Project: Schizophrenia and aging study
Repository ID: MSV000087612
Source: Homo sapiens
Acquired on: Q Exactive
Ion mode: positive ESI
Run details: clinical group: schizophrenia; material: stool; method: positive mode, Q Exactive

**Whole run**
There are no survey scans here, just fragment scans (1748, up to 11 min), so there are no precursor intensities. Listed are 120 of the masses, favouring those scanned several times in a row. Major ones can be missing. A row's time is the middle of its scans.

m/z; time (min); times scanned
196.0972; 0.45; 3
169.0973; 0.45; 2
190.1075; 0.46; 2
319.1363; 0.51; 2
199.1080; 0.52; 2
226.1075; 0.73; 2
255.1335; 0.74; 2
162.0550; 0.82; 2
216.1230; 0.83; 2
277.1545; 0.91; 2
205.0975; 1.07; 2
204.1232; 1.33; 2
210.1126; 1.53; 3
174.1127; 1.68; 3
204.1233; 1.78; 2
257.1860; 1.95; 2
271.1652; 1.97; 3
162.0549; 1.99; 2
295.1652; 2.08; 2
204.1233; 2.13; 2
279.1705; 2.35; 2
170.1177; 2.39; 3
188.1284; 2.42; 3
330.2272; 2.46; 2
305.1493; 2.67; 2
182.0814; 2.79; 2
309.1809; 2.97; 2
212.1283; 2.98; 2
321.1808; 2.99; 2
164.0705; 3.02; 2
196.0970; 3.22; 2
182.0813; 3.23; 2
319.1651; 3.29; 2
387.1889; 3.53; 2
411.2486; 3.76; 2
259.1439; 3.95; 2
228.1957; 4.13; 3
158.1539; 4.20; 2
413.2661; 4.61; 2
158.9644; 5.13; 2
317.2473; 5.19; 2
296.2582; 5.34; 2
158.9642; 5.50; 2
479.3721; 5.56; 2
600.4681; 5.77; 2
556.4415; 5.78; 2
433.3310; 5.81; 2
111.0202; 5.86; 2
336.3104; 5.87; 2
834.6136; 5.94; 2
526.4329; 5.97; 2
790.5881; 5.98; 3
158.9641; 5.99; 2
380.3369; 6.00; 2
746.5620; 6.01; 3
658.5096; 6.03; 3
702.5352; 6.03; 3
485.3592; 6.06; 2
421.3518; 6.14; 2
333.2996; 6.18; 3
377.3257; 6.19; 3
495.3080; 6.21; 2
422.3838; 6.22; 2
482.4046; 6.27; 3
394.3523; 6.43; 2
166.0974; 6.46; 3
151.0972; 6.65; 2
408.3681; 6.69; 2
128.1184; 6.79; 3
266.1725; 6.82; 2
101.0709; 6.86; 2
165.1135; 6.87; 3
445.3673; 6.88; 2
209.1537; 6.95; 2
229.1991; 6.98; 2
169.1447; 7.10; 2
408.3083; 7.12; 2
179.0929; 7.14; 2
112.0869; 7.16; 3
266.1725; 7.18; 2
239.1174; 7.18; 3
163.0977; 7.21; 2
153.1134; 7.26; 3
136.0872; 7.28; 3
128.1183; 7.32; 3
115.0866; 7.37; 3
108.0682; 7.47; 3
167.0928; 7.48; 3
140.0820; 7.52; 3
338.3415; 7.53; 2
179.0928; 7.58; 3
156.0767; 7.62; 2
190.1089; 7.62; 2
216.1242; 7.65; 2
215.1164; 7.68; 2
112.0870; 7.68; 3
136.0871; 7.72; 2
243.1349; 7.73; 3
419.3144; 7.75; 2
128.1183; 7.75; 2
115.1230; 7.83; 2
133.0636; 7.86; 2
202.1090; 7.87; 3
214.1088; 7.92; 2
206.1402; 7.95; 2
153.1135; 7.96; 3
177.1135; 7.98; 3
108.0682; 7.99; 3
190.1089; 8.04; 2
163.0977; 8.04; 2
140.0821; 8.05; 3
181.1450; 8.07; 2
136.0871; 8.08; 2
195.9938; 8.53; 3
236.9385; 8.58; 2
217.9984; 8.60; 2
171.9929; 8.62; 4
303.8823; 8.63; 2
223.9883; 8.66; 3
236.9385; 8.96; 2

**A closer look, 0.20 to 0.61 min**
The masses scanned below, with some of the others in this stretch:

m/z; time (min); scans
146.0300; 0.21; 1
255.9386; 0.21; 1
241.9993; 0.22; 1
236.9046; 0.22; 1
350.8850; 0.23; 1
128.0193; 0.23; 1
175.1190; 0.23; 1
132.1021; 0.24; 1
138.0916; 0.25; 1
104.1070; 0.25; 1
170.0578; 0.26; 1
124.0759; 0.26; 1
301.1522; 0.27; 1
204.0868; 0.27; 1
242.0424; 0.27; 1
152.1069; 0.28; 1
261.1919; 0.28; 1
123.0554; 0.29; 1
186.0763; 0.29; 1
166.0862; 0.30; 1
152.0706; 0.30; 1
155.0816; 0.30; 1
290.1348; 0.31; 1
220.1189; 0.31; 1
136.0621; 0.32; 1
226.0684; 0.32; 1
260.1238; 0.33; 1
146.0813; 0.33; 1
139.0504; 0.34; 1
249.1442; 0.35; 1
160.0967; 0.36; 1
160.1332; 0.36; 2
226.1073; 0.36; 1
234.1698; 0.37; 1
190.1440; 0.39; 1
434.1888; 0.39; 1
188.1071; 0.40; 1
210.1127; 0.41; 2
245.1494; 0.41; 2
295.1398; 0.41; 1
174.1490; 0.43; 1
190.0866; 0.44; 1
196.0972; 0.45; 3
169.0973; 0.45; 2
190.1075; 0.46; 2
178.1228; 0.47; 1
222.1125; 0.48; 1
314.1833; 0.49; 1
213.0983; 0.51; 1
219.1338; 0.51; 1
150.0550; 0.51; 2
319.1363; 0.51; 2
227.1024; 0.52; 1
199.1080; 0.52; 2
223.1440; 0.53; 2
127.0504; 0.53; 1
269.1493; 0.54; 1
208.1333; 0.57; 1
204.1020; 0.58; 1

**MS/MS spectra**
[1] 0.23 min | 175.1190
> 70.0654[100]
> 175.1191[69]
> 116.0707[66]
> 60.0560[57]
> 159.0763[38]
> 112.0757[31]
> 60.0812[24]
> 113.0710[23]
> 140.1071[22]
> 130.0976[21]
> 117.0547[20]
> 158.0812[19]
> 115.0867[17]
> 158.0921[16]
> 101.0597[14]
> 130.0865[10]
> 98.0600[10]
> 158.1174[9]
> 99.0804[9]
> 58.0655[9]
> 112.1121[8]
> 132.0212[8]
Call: [M+H]+ of C6H14N4O2, probably Arginine, NC(N)=NCCCC(N)C(=O)O.
Assigned peaks:
175.1191 = precursor
158.0921 = C6H12N3O2+ (loss of NH3)
130.0976 = C5H12N3O+ (loss of CH3NO)
116.0707 = C5H10NO2+ from *CCCC(N)C(=O)O
115.0867 = C5H11N2O+ (loss of CH4N2O)
113.0710 = C5H9N2O+ (loss of CH6N2O)
98.0600 = C5H8NO+ (loss of CH7N3O)
70.0654 = C4H8N+
60.0812 = C3H10N+
58.0655 = C3H8N+
Structure candidates for C6H14N4O2 [M+H]+, most likely first:
88% Arginine, NC(N)=NCCCC(N)C(=O)O
12% none of these

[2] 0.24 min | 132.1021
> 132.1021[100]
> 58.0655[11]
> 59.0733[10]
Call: Ion formula C6H14NO2+; adduct and structure open.
Assigned peaks:
132.1021 = precursor
58.0655 = C3H8N+ (loss of C3H6O2)

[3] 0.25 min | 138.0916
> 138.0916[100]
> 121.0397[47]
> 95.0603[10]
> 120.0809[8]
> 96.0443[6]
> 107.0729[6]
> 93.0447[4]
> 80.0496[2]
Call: Likely formula C8H11NO ([M+H]+, ion C8H12NO+).

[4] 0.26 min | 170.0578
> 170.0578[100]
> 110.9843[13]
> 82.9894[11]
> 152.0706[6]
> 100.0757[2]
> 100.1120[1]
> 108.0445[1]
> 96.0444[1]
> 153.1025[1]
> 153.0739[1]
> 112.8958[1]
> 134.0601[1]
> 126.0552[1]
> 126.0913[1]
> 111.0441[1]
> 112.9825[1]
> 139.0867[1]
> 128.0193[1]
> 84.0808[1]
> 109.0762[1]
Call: [M+K]+ of C6H13NO2; a weak lead is Beta-alanine betaine, C[N+](C)(C)CCC(=O)[O-] or something close to it. Another ion of the same compound would help confirm this.
Assigned peaks:
170.0578 = precursor
110.9843 = C3H4KO2+ (loss of C3H9N)
100.0757 = C5H10NO+ (loss of CH3KO)
84.0808 = C5H10N+ (loss of CH3KO2)
82.9894 = C2H4KO+ (loss of C4H9NO)

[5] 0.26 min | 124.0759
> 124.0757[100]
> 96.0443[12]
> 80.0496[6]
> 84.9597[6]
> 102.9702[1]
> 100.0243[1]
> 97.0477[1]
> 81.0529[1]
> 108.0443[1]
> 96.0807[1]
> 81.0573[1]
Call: Likely formula C7H9NO ([M+H]+, ion C7H10NO+).
Assigned peaks:
124.0757 = precursor
108.0443 = C6H6NO+ (loss of CH4)
96.0807 = C6H10N+ (loss of CO)
96.0443 = C5H6NO+ (loss of C2H4)
80.0496 = C5H6N+ (loss of C2H4O)

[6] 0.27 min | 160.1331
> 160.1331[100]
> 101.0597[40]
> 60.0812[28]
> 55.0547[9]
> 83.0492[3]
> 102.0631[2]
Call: Ion formula C8H18NO2+; adduct and structure open.
Assigned peaks:
160.1331 = precursor
101.0597 = C5H9O2+ (loss of C3H9N)
83.0492 = C5H7O+
60.0812 = C3H10N+
55.0547 = C4H7+

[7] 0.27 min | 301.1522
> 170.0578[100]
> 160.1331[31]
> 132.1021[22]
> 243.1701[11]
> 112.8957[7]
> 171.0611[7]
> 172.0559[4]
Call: Elutes with scan 4, and the two masses fit one molecule, C6H13NO2, as [M+K]+ there and [2M+K]+ here. Without that clue: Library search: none. Candidate ion formulas, none certain: C10H26N2O6P+ 0.34. Losses from the precursor: C2H8NO4P to 160.1331. Small ions: 160.1331 C8H18NO2+, 132.1021 C6H14NO2+.

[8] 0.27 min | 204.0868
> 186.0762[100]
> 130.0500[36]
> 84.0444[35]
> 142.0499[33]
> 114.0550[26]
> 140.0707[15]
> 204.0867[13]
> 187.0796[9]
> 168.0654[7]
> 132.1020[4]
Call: Likely formula C8H13NO5 ([M+H]+, ion C8H14NO5+).
Assigned peaks:
204.0867 = precursor
186.0762 = C8H12NO4+ (loss of H2O)
168.0654 = C8H10NO3+ (loss of 2 H2O)
142.0499 = C6H8NO3+ (loss of C2H6O2)
140.0707 = C7H10NO2+ (loss of CH2O2 + H2O)
132.1020 = C6H14NO2+ (loss of C2O3)
130.0500 = C5H8NO3+ (loss of C3H6O2)
114.0550 = C5H8NO2+ (loss of C3H6O3)
84.0444 = C4H6NO+

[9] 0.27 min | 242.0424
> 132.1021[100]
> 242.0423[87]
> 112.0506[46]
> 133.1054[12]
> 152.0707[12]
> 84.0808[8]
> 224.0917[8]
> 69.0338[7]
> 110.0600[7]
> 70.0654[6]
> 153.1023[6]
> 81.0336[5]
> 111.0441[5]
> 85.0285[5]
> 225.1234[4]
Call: Appears at about the same time as scan 8, and together they fit one molecule, C8H13NO5, as [M+H]+ there and [M+K]+ here. The ion is then C8H13KNO5+.

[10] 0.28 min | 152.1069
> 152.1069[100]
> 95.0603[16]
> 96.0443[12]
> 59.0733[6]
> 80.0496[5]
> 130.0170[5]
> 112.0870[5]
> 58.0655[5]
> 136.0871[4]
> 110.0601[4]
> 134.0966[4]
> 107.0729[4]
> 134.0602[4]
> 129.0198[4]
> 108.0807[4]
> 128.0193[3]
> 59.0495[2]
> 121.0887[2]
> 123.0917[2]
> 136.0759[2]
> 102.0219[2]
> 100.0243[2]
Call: Likely formula C9H13NO ([M+H]+, ion C9H14NO+).
Assigned peaks:
152.1069 = precursor
136.0759 = C8H10NO+ (loss of CH4)
134.0966 = C9H12N+ (loss of H2O)
121.0887 = C8H11N+•
110.0601 = C6H8NO+ (loss of C3H6)
108.0807 = C7H10N+ (loss of C2H4O)
107.0729 = C7H9N+•
96.0443 = C5H6NO+ (loss of C4H8)
80.0496 = C5H6N+ (loss of C4H8O)
59.0495 = C3H7O+ (loss of C6H7N)
58.0655 = C3H8N+ (loss of C6H6O)

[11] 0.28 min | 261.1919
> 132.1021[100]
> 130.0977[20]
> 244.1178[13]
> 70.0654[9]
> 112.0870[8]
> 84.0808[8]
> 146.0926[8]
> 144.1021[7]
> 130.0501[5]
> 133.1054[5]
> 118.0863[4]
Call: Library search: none. Candidate ion formulas, none certain: C11H25N4O3+ 0.43. Small ions: 146.0926 C5H12N3O2+, 144.1021 C7H14NO2+, 132.1021 C6H14NO2+, 130.0977 C5H12N3O+, 130.0501 C5H8NO3+, 112.0870 C5H10N3+, 84.0808 C5H10N+, 70.0654 C4H8N+.

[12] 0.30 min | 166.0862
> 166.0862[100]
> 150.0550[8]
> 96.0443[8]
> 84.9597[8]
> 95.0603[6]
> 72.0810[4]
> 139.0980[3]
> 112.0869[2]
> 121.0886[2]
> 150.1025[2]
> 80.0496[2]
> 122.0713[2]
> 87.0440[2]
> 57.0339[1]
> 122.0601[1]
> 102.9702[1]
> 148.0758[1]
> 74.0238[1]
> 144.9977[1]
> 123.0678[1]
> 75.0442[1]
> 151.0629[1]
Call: Likely formula C9H11NO2 ([M+H]+, ion C9H12NO2+).
Assigned peaks:
166.0862 = precursor
151.0629 = C8H9NO2+•
150.0550 = C8H8NO2+ (loss of CH4)
148.0758 = C9H10NO+ (loss of H2O)
123.0678 = C7H9NO+•
122.0601 = C7H8NO+ (loss of C2H4O)
121.0886 = C8H11N+•
96.0443 = C5H6NO+ (loss of C4H6O)
87.0440 = C4H7O2+ (loss of C5H5N)
80.0496 = C5H6N+ (loss of C4H6O2)
75.0442 = C3H7O2+ (loss of C6H5N)
74.0238 = C2H4NO2+ (loss of C7H8)
57.0339 = C3H5O+
Structure candidates for C9H11NO2 [M+H]+, most likely first:
22% 4-(Dimethylamino)benzoic acid, CN(C)c1ccc(C(=O)O)cc1
78% none of these

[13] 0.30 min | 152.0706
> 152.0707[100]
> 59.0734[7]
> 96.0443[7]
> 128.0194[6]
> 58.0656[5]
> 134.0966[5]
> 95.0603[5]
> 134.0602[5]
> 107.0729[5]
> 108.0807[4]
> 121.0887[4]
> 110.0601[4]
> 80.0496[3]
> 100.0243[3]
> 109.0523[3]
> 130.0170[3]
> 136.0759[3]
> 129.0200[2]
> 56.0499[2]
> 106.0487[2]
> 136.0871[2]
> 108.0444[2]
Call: Likely formula C8H9NO2 ([M+H]+, ion C8H10NO2+).

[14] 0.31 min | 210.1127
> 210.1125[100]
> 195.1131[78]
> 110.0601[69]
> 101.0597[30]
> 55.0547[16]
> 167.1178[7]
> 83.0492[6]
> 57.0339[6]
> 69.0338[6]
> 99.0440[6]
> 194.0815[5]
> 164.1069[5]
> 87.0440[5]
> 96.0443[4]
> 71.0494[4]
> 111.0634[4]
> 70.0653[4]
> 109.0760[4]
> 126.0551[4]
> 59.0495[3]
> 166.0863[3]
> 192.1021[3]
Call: Likely formula C11H15NO3 ([M+H]+, ion C11H16NO3+).
Assigned peaks:
210.1125 = precursor
194.0815 = C10H12NO3+ (loss of CH4)
192.1021 = C11H14NO2+ (loss of H2O)
166.0863 = C9H12NO2+ (loss of C2H4O)
164.1069 = C10H14NO+ (loss of CH2O2)
126.0551 = C6H8NO2+ (loss of C5H8O)
110.0601 = C6H8NO+
101.0597 = C5H9O2+
99.0440 = C5H7O2+
96.0443 = C5H6NO+
87.0440 = C4H7O2+
83.0492 = C5H7O+
71.0494 = C4H7O+
70.0653 = C4H8N+
69.0338 = C4H5O+
59.0495 = C3H7O+
57.0339 = C3H5O+
55.0547 = C4H7+

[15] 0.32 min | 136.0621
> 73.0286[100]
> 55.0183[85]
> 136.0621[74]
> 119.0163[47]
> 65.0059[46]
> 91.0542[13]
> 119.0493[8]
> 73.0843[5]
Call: Ion formula probably C5H6N5+. Much of the strong signal is not assigned to this ion.

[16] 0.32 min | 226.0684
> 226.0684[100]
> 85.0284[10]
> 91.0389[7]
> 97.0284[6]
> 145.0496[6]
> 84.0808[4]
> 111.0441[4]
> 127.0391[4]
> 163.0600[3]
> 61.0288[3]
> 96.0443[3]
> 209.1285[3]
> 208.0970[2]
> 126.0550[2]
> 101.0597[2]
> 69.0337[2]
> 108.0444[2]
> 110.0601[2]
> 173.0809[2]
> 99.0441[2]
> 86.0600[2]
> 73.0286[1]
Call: Appears at about the same time as scan 8, and together they fit one molecule, C8H13NO5, as [M+H]+ there and [M+Na]+ here. That would make the ion C8H13NNaO5+.
Assigned peaks:
226.0684 = precursor
173.0809 = C8H13O4+ (loss of NNaO)
163.0600 = C6H11O5+ (loss of C2H2NNa)
145.0496 = C6H9O4+ (loss of C2H4NNaO)
127.0391 = C6H7O3+ (loss of C2H6NNaO2)
126.0550 = C6H8NO2+
111.0441 = C6H7O2+
110.0601 = C6H8NO+
108.0444 = C6H6NO+
101.0597 = C5H9O2+
99.0441 = C5H7O2+
97.0284 = C5H5O2+
96.0443 = C5H6NO+
91.0389 = C3H7O3+
86.0600 = C4H8NO+
85.0284 = C4H5O2+
84.0808 = C5H10N+
73.0286 = C3H5O2+
69.0337 = C4H5O+
61.0288 = C2H5O2+

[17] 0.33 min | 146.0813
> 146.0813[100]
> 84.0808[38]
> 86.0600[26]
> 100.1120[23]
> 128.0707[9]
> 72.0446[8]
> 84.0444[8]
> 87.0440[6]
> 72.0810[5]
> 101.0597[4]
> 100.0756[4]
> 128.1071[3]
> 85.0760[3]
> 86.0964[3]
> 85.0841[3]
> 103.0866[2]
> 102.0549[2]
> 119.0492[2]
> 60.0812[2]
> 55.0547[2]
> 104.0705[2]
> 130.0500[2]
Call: Likely formula C6H11NO3 ([M+H]+, ion C6H12NO3+).
Assigned peaks:
146.0813 = precursor
130.0500 = C5H8NO3+ (loss of CH4)
128.0707 = C6H10NO2+ (loss of H2O)
104.0705 = C4H10NO2+ (loss of C2H2O)
102.0549 = C4H8NO2+ (loss of C2H4O)
101.0597 = C5H9O2+ (loss of CH3NO)
100.0756 = C5H10NO+ (loss of CH2O2)
87.0440 = C4H7O2+ (loss of C2H5NO)
86.0600 = C4H8NO+ (loss of C2H4O2)
84.0808 = C5H10N+ (loss of CH2O3)
84.0444 = C4H6NO+ (loss of C2H6O2)
72.0810 = C4H10N+ (loss of C2H2O3)
72.0446 = C3H6NO+ (loss of C3H6O2)
60.0812 = C3H10N+ (loss of C3H2O3)
55.0547 = C4H7+ (loss of C2H5NO3)

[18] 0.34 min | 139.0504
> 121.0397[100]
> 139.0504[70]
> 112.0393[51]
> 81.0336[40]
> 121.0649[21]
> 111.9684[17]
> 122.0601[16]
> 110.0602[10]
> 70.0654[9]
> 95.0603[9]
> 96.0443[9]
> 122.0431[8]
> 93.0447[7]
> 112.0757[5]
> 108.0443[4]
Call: Likely formula C6H6N2O2 ([M+H]+, ion C6H7N2O2+). A better scan would help confirm this.
Assigned peaks:
139.0504 = precursor
121.0397 = C6H5N2O+ (loss of H2O)
112.0393 = C5H6NO2+ (loss of HCN)
96.0443 = C5H6NO+ (loss of HNCO)
95.0603 = C5H7N2+ (loss of CO2)
93.0447 = C5H5N2+ (loss of CH2O2)
81.0336 = C5H5O+ (loss of CH2N2O)
Structure candidates for C6H6N2O2 [M+H]+, most likely first:
7% 2-aminonicotinic acid, Nc1ncccc1C(=O)O
6% Urocanic acid, O=C(O)C=Cc1cnc[nH]1
87% none of these

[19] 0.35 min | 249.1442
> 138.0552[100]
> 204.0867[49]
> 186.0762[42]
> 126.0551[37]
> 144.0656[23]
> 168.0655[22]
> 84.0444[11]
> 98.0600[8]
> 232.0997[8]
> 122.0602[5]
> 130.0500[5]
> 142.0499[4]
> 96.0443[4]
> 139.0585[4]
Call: Ion formula probably C10H21N2O5+.
Assigned peaks:
204.0867 = C8H14NO5+ (loss of C2H7N)
186.0762 = C8H12NO4+
168.0655 = C8H10NO3+
144.0656 = C6H10NO3+
138.0552 = C7H8NO2+
130.0500 = C5H8NO3+
126.0551 = C6H8NO2+
122.0602 = C7H8NO+
98.0600 = C5H8NO+
96.0443 = C5H6NO+
84.0444 = C4H6NO+
Structure candidates for C10H20N2O5 [M+H]+, most likely first:
14% CCNC1OC(CO)C(O)C(O)C1NC(C)=O
86% none of these

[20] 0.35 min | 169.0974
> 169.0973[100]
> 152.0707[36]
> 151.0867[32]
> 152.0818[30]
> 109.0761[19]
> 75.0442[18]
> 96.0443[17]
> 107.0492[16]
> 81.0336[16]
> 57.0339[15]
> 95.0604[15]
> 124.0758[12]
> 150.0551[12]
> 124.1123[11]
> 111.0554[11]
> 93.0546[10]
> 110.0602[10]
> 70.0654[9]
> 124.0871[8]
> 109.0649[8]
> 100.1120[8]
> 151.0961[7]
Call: Ion formula C8H13N2O2+; adduct and structure open.
Assigned peaks:
169.0973 = precursor
152.0707 = C8H10NO2+ (loss of NH3)
151.0867 = C8H11N2O+ (loss of H2O)
124.0758 = C7H10NO+ (loss of CH3NO)
111.0554 = C5H7N2O+ (loss of C3H6O)
110.0602 = C6H8NO+ (loss of C2H5NO)
109.0761 = C6H9N2+ (loss of C2H4O2)
109.0649 = C7H9O+ (loss of CH4N2O)
107.0492 = C7H7O+ (loss of CH6N2O)
96.0443 = C5H6NO+ (loss of C3H7NO)
95.0604 = C5H7N2+ (loss of C3H6O2)
81.0336 = C5H5O+ (loss of C3H8N2O)
75.0442 = C3H7O2+ (loss of C5H6N2)
70.0654 = C4H8N+ (loss of C4H5NO2)
57.0339 = C3H5O+

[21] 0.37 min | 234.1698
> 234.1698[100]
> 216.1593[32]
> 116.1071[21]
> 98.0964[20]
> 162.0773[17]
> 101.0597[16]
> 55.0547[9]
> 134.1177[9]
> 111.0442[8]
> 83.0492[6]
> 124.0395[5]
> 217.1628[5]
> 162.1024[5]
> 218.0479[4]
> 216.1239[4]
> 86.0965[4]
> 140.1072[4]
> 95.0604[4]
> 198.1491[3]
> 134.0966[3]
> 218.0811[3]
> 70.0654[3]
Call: Likely formula C11H23NO4 ([M+H]+, ion C11H24NO4+).
Assigned peaks:
234.1698 = precursor
216.1593 = C11H22NO3+ (loss of H2O)
198.1491 = C11H20NO2+ (loss of 2 H2O)
140.1072 = C8H14NO+
134.1177 = C6H16NO2+
134.0966 = C9H12N+
116.1071 = C6H14NO+
111.0442 = C6H7O2+
101.0597 = C5H9O2+
98.0964 = C6H12N+
86.0965 = C5H12N+
83.0492 = C5H7O+
70.0654 = C4H8N+
55.0547 = C4H7+
Structure candidates for C11H23NO4 [M+H]+, most likely first:
11% CC(O)CN(CCCCC(=O)O)CC(C)O (in silico)
89% none of these

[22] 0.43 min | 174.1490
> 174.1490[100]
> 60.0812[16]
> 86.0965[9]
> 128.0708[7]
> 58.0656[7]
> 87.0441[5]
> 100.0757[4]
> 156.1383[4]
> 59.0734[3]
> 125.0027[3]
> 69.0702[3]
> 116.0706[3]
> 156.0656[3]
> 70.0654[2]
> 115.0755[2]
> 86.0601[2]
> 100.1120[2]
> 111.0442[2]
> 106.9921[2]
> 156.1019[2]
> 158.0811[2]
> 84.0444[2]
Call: Ion formula C9H20NO2+; adduct and structure open.
Assigned peaks:
174.1490 = precursor
156.1383 = C9H18NO+ (loss of H2O)
116.0706 = C5H10NO2+ (loss of C4H10)
115.0755 = C6H11O2+ (loss of C3H9N)
100.1120 = C6H14N+ (loss of C3H6O2)
100.0757 = C5H10NO+ (loss of C4H10O)
87.0441 = C4H7O2+ (loss of C5H13N)
86.0965 = C5H12N+ (loss of C4H8O2)
86.0601 = C4H8NO+ (loss of C5H12O)
84.0444 = C4H6NO+
70.0654 = C4H8N+
69.0702 = C5H9+
60.0812 = C3H10N+
58.0656 = C3H8N+

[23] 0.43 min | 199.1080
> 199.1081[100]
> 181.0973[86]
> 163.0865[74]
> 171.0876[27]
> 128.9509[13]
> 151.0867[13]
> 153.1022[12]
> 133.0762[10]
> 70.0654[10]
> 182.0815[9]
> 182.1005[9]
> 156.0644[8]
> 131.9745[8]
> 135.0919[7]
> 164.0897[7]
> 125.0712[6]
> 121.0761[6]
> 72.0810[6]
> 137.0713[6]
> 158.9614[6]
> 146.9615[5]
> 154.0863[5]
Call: Likely formula C9H14N2O3 ([M+H]+, ion C9H15N2O3+).
Assigned peaks:
199.1081 = precursor
182.0815 = C9H12NO3+ (loss of NH3)
181.0973 = C9H13N2O2+ (loss of H2O)
163.0865 = C9H11N2O+ (loss of 2 H2O)
154.0863 = C8H12NO2+ (loss of CH3NO)
153.1022 = C8H13N2O+ (loss of CH2O2)
151.0867 = C8H11N2O+ (loss of CH4O2)
137.0713 = C7H9N2O+ (loss of C2H6O2)
135.0919 = C8H11N2+ (loss of CH2O2 + H2O)
133.0762 = C8H9N2+
125.0712 = C6H9N2O+ (loss of C3H6O2)
121.0761 = C7H9N2+ (loss of C2H6O3)
72.0810 = C4H10N+
70.0654 = C4H8N+
Structure candidates for C9H14N2O3 [M+H]+, most likely first:
8% 2-Methyl-3-(2',3',4'-trihydroxybutyl)pyrazine, Cc1nccnc1CC(O)C(O)CO
4% 4-(6-methylpyrazin-2-yl)butane-1,2,3-triol, Cc1cncc(CC(O)C(O)CO)n1
88% none of these

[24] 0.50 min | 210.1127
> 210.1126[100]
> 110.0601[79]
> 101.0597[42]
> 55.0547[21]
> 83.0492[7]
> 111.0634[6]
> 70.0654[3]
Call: Ion formula C11H16NO3+; adduct and structure open.
Assigned peaks:
210.1126 = precursor
110.0601 = C6H8NO+
101.0597 = C5H9O2+
83.0492 = C5H7O+
70.0654 = C4H8N+
55.0547 = C4H7+
Structure candidates for C11H15NO3 [M+H]+, most likely first:
6% 5-(4-methyl-2-oxo-1-pyridinyl)pentanoic acid, Cc1ccn(CCCCC(=O)O)c(=O)c1
4% 5-(3-methyl-2-oxo-1-pyridinyl)pentanoic acid, Cc1cccn(CCCCC(=O)O)c1=O
90% none of these

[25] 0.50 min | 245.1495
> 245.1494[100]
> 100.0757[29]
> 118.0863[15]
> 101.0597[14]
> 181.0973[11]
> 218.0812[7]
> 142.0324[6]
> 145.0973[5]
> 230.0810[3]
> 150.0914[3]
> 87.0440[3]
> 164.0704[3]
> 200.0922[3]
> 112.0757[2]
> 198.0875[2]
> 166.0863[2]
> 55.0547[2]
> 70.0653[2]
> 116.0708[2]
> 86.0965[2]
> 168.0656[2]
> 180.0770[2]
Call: Ion formula C11H21N2O4+; adduct and structure open.
Assigned peaks:
245.1494 = precursor
200.0922 = C9H14NO4+ (loss of C2H7N)
181.0973 = C9H13N2O2+
168.0656 = C8H10NO3+
166.0863 = C9H12NO2+
164.0704 = C9H10NO2+
150.0914 = C9H12NO+
145.0973 = C6H13N2O2+
118.0863 = C5H12NO2+
116.0708 = C5H10NO2+
112.0757 = C6H10NO+
101.0597 = C5H9O2+
100.0757 = C5H10NO+
87.0440 = C4H7O2+
86.0965 = C5H12N+
70.0653 = C4H8N+
55.0547 = C4H7+

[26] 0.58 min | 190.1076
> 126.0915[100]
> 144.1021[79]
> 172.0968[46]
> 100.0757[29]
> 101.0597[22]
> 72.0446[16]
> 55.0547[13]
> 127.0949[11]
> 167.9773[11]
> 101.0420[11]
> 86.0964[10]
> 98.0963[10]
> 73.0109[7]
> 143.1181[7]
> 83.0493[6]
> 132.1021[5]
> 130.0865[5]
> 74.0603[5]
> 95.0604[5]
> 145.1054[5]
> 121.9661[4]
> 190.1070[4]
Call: Ion formula C8H16NO4+; adduct and structure open.
Assigned peaks:
190.1070 = precursor
172.0968 = C8H14NO3+ (loss of H2O)
144.1021 = C7H14NO2+ (loss of CH2O2)
132.1021 = C6H14NO2+ (loss of C2H2O2)
130.0865 = C6H12NO2+ (loss of C2H4O2)
126.0915 = C7H12NO+ (loss of CH2O2 + H2O)
101.0597 = C5H9O2+ (loss of C3H7NO2)
100.0757 = C5H10NO+ (loss of C3H6O3)
98.0963 = C6H12N+ (loss of C2H4O4)
86.0964 = C5H12N+
83.0493 = C5H7O+
74.0603 = C3H8NO+
72.0446 = C3H6NO+
55.0547 = C4H7+

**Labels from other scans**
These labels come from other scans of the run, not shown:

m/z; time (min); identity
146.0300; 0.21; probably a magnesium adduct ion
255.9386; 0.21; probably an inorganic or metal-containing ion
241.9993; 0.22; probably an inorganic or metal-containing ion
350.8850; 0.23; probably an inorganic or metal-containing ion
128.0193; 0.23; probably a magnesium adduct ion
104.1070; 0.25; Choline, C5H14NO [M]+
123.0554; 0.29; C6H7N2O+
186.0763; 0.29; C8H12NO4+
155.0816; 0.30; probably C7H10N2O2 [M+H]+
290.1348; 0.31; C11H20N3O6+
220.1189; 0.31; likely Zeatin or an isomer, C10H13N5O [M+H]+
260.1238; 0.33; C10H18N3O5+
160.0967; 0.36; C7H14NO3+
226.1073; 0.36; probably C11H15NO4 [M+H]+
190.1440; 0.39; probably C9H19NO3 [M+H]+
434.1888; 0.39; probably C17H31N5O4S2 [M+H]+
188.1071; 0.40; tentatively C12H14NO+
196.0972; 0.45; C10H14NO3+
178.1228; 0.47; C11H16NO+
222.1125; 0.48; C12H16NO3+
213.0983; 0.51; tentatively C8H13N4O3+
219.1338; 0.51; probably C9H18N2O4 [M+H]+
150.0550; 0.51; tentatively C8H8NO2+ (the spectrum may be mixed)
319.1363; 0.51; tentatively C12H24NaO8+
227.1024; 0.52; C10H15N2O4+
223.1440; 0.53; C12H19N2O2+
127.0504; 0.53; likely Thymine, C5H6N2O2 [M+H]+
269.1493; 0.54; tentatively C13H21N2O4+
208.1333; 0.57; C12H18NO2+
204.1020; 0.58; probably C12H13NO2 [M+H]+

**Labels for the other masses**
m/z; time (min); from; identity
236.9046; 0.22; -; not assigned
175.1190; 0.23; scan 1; likely Arginine, C6H14N4O2 [M+H]+
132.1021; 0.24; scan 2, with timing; probably [M+H]+ of the molecule that gives 170.0578 (tentatively Beta-alanine betaine or an isomer)
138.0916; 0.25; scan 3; probably C8H11NO [M+H]+
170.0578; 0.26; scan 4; tentatively Beta-alanine betaine or an isomer, C6H13NO2 [M+K]+
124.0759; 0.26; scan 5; probably C7H9NO [M+H]+
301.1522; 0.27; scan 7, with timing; probably [2M+K]+ of the molecule that gives 170.0578 (tentatively Beta-alanine betaine or an isomer)
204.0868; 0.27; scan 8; probably C8H13NO5 [M+H]+
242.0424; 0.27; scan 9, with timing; probably [M+K]+ of the molecule that gives 204.0868 (C8H13NO5)
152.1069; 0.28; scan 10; probably C9H13NO [M+H]+
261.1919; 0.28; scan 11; not assigned
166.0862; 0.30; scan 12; probably C9H11NO2 [M+H]+
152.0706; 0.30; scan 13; probably C8H9NO2 [M+H]+
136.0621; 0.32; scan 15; tentatively C5H6N5+ (the spectrum may be mixed)
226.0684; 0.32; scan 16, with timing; probably [M+Na]+ of the molecule that gives 204.0868 (C8H13NO5)
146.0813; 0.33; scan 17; probably C6H11NO3 [M+H]+
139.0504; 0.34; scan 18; probably C6H6N2O2 [M+H]+
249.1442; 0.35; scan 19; tentatively C10H21N2O5+
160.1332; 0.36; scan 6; C8H18NO2+
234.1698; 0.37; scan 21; probably C11H23NO4 [M+H]+
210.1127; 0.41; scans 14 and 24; probably C11H15NO3 [M+H]+
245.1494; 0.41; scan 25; C11H21N2O4+
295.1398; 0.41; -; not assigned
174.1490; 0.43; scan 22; C9H20NO2+
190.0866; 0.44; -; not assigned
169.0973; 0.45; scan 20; C8H13N2O2+
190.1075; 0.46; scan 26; C8H16NO4+
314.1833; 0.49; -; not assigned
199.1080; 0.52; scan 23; probably C9H14N2O3 [M+H]+

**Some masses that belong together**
- At 0.26 min, 3 masses probably come from one molecule, tentatively Beta-alanine betaine or an isomer (C6H13NO2): 170.0578 [M+K]+, 132.1021 [M+H]+ and 301.1522 [2M+K]+.
- At 0.27 min, 3 masses probably come from one molecule, C8H13NO5: 204.0868 [M+H]+, 226.0684 [M+Na]+ and 242.0424 [M+K]+.